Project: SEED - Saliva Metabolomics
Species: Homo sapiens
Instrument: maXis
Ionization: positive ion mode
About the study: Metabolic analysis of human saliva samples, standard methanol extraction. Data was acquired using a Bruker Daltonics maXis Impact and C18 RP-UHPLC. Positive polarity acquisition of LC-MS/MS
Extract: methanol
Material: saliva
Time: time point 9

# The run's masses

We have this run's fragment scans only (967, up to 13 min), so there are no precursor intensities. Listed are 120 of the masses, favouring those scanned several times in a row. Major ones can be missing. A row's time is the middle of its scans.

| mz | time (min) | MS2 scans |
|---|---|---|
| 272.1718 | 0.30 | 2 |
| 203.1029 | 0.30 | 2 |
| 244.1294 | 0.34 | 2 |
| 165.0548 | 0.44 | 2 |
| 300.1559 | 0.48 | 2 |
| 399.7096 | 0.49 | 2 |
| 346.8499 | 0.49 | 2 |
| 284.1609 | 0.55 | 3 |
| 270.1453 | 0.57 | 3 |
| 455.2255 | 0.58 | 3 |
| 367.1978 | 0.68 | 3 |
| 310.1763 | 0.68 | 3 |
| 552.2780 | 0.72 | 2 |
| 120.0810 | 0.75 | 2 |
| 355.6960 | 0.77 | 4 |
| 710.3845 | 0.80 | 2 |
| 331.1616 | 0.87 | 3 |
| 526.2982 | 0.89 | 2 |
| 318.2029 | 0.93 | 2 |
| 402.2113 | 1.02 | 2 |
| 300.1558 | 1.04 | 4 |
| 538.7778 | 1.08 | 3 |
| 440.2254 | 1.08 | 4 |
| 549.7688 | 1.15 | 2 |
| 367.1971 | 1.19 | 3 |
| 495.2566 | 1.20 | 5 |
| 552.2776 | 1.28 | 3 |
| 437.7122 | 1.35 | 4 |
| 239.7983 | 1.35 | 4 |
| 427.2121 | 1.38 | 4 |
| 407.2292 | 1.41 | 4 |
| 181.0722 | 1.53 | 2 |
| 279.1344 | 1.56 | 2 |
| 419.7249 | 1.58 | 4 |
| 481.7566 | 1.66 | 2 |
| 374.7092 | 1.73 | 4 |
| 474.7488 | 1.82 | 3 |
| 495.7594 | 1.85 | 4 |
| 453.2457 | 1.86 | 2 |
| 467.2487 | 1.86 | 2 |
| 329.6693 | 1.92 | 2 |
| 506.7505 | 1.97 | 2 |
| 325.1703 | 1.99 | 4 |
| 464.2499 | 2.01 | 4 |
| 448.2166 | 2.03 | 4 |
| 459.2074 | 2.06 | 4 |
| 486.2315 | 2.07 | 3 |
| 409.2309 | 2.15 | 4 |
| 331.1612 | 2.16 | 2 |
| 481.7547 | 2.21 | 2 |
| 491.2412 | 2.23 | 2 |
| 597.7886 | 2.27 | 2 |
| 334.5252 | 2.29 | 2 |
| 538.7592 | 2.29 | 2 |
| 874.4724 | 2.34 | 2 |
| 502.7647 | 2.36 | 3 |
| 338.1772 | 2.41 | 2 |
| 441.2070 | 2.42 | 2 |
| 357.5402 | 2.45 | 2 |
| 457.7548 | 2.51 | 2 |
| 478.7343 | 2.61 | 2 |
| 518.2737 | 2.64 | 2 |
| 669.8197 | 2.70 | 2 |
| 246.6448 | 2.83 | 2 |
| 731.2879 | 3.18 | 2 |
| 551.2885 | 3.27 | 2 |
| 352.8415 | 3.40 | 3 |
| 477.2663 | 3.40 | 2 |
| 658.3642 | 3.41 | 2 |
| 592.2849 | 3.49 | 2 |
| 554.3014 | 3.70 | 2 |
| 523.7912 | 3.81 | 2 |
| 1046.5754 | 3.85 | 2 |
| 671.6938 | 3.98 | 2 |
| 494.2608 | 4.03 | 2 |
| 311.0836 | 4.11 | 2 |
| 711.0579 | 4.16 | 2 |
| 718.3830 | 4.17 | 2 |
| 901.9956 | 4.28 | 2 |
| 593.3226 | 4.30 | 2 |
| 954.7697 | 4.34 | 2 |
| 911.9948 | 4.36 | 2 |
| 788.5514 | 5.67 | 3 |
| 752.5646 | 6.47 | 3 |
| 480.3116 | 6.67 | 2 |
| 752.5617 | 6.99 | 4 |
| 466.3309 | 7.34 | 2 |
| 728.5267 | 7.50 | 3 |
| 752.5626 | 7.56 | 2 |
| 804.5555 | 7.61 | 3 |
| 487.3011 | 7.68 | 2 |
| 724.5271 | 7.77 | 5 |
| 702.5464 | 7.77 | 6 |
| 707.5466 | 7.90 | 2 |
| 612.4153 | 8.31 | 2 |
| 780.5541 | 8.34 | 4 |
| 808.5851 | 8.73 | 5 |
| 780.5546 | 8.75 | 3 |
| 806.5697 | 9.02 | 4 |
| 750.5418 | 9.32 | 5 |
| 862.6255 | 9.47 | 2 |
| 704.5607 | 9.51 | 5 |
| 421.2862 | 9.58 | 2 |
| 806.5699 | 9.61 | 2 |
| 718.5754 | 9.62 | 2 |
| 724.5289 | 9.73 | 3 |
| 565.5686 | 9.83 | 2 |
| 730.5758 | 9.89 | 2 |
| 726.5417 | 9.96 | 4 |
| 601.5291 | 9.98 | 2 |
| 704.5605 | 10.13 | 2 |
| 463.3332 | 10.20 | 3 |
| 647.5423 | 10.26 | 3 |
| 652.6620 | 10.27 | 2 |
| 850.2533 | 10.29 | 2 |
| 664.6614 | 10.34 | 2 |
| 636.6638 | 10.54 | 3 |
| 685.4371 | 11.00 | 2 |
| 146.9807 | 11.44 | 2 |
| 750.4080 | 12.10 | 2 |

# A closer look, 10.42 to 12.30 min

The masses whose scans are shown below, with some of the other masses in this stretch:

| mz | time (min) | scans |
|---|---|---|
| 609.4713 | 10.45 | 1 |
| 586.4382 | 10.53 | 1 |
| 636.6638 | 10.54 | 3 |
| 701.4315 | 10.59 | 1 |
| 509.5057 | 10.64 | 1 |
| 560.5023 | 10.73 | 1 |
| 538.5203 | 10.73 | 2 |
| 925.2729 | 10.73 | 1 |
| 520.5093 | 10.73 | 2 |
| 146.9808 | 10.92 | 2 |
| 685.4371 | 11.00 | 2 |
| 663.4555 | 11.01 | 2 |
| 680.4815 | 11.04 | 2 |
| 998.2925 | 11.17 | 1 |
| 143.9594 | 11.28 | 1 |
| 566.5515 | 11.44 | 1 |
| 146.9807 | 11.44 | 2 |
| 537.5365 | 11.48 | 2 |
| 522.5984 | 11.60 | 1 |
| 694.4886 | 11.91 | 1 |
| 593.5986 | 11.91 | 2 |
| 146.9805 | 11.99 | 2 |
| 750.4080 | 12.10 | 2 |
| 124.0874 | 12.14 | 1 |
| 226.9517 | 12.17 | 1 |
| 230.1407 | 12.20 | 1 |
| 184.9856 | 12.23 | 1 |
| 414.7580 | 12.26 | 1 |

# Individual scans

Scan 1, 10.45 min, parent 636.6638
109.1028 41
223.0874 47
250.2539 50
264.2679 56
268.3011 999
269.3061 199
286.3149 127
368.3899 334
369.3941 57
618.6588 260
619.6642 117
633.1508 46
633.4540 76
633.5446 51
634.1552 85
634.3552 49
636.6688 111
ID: Tentative formulas, best first: C42H86NO2+ 0.60. Assuming C42H86NO2+: assigned ions: 618.6588 C42H84NO+, 368.3899 C24H50NO+, 268.3011 C18H38N+, 264.2679 C18H34N+, 250.2539 C17H32N+, 109.1028 C8H13+.

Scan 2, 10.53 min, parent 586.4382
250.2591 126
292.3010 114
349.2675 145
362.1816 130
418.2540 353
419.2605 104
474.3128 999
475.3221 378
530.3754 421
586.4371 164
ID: C36H61NO3P+; most likely C36H60NO3P as [M+H]+. No structure assigned. Likely class: Benzene and substituted derivatives.
Possible structures for C36H60NO3P [M+H]+ (probability): CCCCN(CCCC)P(=O)(Oc1ccc(C(C)(C)C)cc1C(C)(C)C)Oc1ccc(C(C)(C)C)cc1C(C)(C)C (in silico), p=0.11; CC(C)(C)c1cc(C(C)(C)C)c(OP(N)(=O)Oc2c(C(C)(C)C)cc(C(C)(C)C)cc2C(C)(C)C)c(C(C)(C)C)c1 (in silico), p=0.03; other, p=0.86
Peak formulas, by exact mass: 292.3010 C20H38N+; 418.2540 C24H37NO3P+; 419.2605 C24H38NO3P+•; 474.3128 C28H45NO3P+; 475.3221 C28H46NO3P+•; 530.3754 C32H53NO3P+; 586.4371 C36H61NO3P+ (precursor)

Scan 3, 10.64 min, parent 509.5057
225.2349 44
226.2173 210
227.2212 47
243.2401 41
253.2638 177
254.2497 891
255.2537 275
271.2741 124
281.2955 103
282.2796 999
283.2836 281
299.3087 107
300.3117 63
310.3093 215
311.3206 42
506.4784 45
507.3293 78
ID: [M+H]+ of C32H64N2O2; a weak lead is N-[2-(tetradecanoylamino)ethyl]hexadecanamide, CCCCCCCCCCCCCCCC(=O)NCCNC(=O)CCCCCCCCCCCCC or something close to it. Likely class: Fatty Acyls.
Peak formulas, by exact mass: 225.2349 C14H29N2+; 226.2173 C14H28NO+; 253.2638 C16H33N2+; 254.2497 C16H32NO+; 271.2741 C16H35N2O+; 281.2955 C18H37N2+; 282.2796 C18H36NO+; 299.3087 C18H39N2O+; 310.3093 C20H40NO+

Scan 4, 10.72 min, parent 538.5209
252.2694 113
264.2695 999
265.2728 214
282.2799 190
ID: Cer 18:1;O2/16:0, C34H67NO3, [M+H]+; ceramide by its class-specific fragments.
Peak formulas, by exact mass: 252.2694 C17H34N+; 264.2695 C18H34N+; 282.2799 C18H36NO+

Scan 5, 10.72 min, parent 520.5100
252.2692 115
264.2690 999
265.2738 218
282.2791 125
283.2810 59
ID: Appears at about the same time as scan 4, and the two masses fit one molecule, C34H67NO3, as [M+H]+ there and [M+H-H2O]+ here. ceramide; Cer 18:1;O2/16:0; C34H67NO3; [M+H-H2O]+.
Peak formulas, by exact mass: 252.2692 C17H34N+; 264.2690 C18H34N+; 282.2791 C18H36NO+

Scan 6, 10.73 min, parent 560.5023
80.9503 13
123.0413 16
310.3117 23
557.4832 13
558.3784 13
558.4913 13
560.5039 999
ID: Comes out with scan 4, and the two masses fit one molecule, C34H67NO3, as [M+H]+ there and [M+Na]+ here. That would make the ion C34H67NNaO3+.

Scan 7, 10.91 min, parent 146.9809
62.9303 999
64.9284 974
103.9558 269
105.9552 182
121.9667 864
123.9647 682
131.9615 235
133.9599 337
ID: Likely inorganic or metal-containing ion.

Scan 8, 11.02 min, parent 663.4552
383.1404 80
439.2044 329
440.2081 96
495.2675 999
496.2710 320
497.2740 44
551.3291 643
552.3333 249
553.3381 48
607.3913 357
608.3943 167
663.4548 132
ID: Neutral formula C42H63O4P ([M+H]+); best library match Tris(2,4-di-tert-butylphenyl)phosphate, SMILES C(C)(C)(C)c1cc(C(C)(C)C)ccc1OP(=O)(Oc1ccc(C(C)(C)C)cc1C(C)(C)C)Oc1ccc(C(C)(C)C)cc1C(C)(C)C. Belongs to Organic acids and derivatives > Organic phosphoric acids and derivatives.
Peak formulas, by exact mass: 383.1404 C22H24O4P+; 439.2044 C26H32O4P+; 495.2675 C30H40O4P+; 551.3291 C34H48O4P+; 607.3913 C38H56O4P+; 663.4548 C42H64O4P+ (precursor)

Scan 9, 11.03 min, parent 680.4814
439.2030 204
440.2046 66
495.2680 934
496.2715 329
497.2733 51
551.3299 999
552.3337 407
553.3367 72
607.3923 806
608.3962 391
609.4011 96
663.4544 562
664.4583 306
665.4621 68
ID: Elutes with scan 8, and together they fit one molecule, C42H63O4P, as [M+H]+ there and [M+NH4]+ here. [M+NH4]+ of C42H63O4P, probably Tris(2,4-di-tert-butylphenyl)phosphate, CC(C)(C)c1ccc(OP(=O)(Oc2ccc(C(C)(C)C)cc2C(C)(C)C)Oc2ccc(C(C)(C)C)cc2C(C)(C)C)c(C(C)(C)C)c1. Likely class: Organic phosphoric acids and derivatives.
Possible structures for C42H63O4P [M+NH4]+ (probability): Tris(2,4-di-tert-butylphenyl)phosphate, CC(C)(C)c1ccc(OP(=O)(Oc2ccc(C(C)(C)C)cc2C(C)(C)C)Oc2ccc(C(C)(C)C)cc2C(C)(C)C)c(C(C)(C)C)c1, p=0.83; other, p=0.17
Peak formulas, by exact mass: 439.2030 C26H32O4P+; 495.2680 C30H40O4P+; 551.3299 C34H48O4P+; 607.3923 C38H56O4P+; 663.4544 C42H64O4P+

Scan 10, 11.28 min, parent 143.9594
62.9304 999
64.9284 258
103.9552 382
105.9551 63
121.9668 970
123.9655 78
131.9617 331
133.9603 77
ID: Likely inorganic or metal-containing ion.

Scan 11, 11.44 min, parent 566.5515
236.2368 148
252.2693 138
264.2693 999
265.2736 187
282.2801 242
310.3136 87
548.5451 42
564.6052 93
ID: [M+H]+ of Cer 18:1;O2/18:0, C36H71NO3 (rule-based lipid annotation). Double-bond positions are not determined.
Peak formulas, by exact mass: 236.2368 C16H30N+; 252.2693 C17H34N+; 264.2693 C18H34N+; 282.2801 C18H36NO+; 310.3136 C20H40NO+; 548.5451 C36H70NO2+

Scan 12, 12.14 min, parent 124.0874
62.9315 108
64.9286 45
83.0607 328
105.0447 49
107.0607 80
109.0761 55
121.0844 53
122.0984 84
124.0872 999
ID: Ion formula C6H10N3+; adduct and structure open. Likely class: Diazines. May be an in-source fragment.
Peak formulas, by exact mass: 83.0607 C4H7N2+; 107.0607 C6H7N2+; 124.0872 C6H10N3+ (precursor)

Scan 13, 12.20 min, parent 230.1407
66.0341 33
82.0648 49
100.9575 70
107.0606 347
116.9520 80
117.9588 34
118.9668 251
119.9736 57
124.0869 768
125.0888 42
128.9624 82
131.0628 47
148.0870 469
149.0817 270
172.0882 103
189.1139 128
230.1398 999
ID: Ion formula C12H16N5+; adduct and structure open. Likely class: Diazines.
Peak formulas, by exact mass: 66.0341 C4H4N+; 82.0648 C5H8N+; 107.0606 C6H7N2+; 124.0869 C6H10N3+; 148.0870 C8H10N3+; 149.0817 C7H9N4+; 172.0882 C10H10N3+; 189.1139 C10H13N4+; 230.1398 C12H16N5+ (precursor)

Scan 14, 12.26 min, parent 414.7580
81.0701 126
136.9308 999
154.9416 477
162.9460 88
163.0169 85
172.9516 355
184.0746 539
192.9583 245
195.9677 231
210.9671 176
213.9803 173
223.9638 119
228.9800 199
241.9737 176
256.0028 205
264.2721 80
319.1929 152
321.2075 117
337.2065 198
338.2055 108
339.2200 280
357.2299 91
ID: By mass alone: 81.0701 C6H9+.

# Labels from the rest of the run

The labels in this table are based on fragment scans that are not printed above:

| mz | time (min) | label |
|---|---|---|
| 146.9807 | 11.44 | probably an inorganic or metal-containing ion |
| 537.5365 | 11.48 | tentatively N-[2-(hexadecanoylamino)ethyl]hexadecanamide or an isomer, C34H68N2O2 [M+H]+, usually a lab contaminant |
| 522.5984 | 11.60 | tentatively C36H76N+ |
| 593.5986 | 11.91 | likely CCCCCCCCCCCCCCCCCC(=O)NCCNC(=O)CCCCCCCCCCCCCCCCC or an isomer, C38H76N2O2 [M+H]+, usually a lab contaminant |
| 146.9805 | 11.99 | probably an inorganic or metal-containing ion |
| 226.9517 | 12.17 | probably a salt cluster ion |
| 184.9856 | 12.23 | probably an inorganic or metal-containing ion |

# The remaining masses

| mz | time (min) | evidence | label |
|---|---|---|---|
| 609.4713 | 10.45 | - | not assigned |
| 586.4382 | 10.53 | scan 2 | probably C36H60NO3P [M+H]+ |
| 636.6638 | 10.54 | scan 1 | not assigned |
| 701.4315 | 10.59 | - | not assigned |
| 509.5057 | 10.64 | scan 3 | tentatively N-[2-(tetradecanoylamino)ethyl]hexadecanamide or an isomer, C32H64N2O2 [M+H]+, usually a lab contaminant |
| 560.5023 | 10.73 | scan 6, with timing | probably [M+Na]+ of the molecule that gives 538.5203 (Cer 18:1;O2/16:0) |
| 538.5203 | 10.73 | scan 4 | Cer 18:1;O2/16:0, C34H67NO3 [M+H]+ |
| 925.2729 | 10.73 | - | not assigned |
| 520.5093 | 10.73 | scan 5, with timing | probably [M+H-H2O]+ of the molecule that gives 538.5203 (Cer 18:1;O2/16:0) |
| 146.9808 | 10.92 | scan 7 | probably an inorganic or metal-containing ion |
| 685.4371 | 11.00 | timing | probably [M+Na]+ of the molecule that gives 663.4555 (putatively Tris(2,4-di-tert-butylphenyl)phosphate), usually a lab contaminant |
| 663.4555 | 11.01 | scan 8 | putatively Tris(2,4-di-tert-butylphenyl)phosphate, C42H63O4P [M+H]+, usually a lab contaminant |
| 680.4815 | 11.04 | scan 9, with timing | probably [M+NH4]+ of the molecule that gives 663.4555 (putatively Tris(2,4-di-tert-butylphenyl)phosphate), usually a lab contaminant |
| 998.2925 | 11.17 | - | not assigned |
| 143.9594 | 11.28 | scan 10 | probably an inorganic or metal-containing ion |
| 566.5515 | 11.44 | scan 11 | Cer 18:1;O2/18:0, C36H71NO3 [M+H]+ |
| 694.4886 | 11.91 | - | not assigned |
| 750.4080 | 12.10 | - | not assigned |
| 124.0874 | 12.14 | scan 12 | C6H10N3+ |
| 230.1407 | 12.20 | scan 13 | C12H16N5+ |
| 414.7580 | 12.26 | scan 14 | not assigned |

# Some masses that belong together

- At 10.73 min, 3 masses probably come from one molecule, Cer 18:1;O2/16:0 (C34H67NO3): 538.5203 [M+H]+, 560.5023 [M+Na]+ and 520.5093 [M+H-H2O]+.
- At 11.01 min, 3 masses probably come from one molecule, putatively Tris(2,4-di-tert-butylphenyl)phosphate (C42H63O4P), usually a lab contaminant: 663.4555 [M+H]+, 685.4371 [M+Na]+ and 680.4815 [M+NH4]+.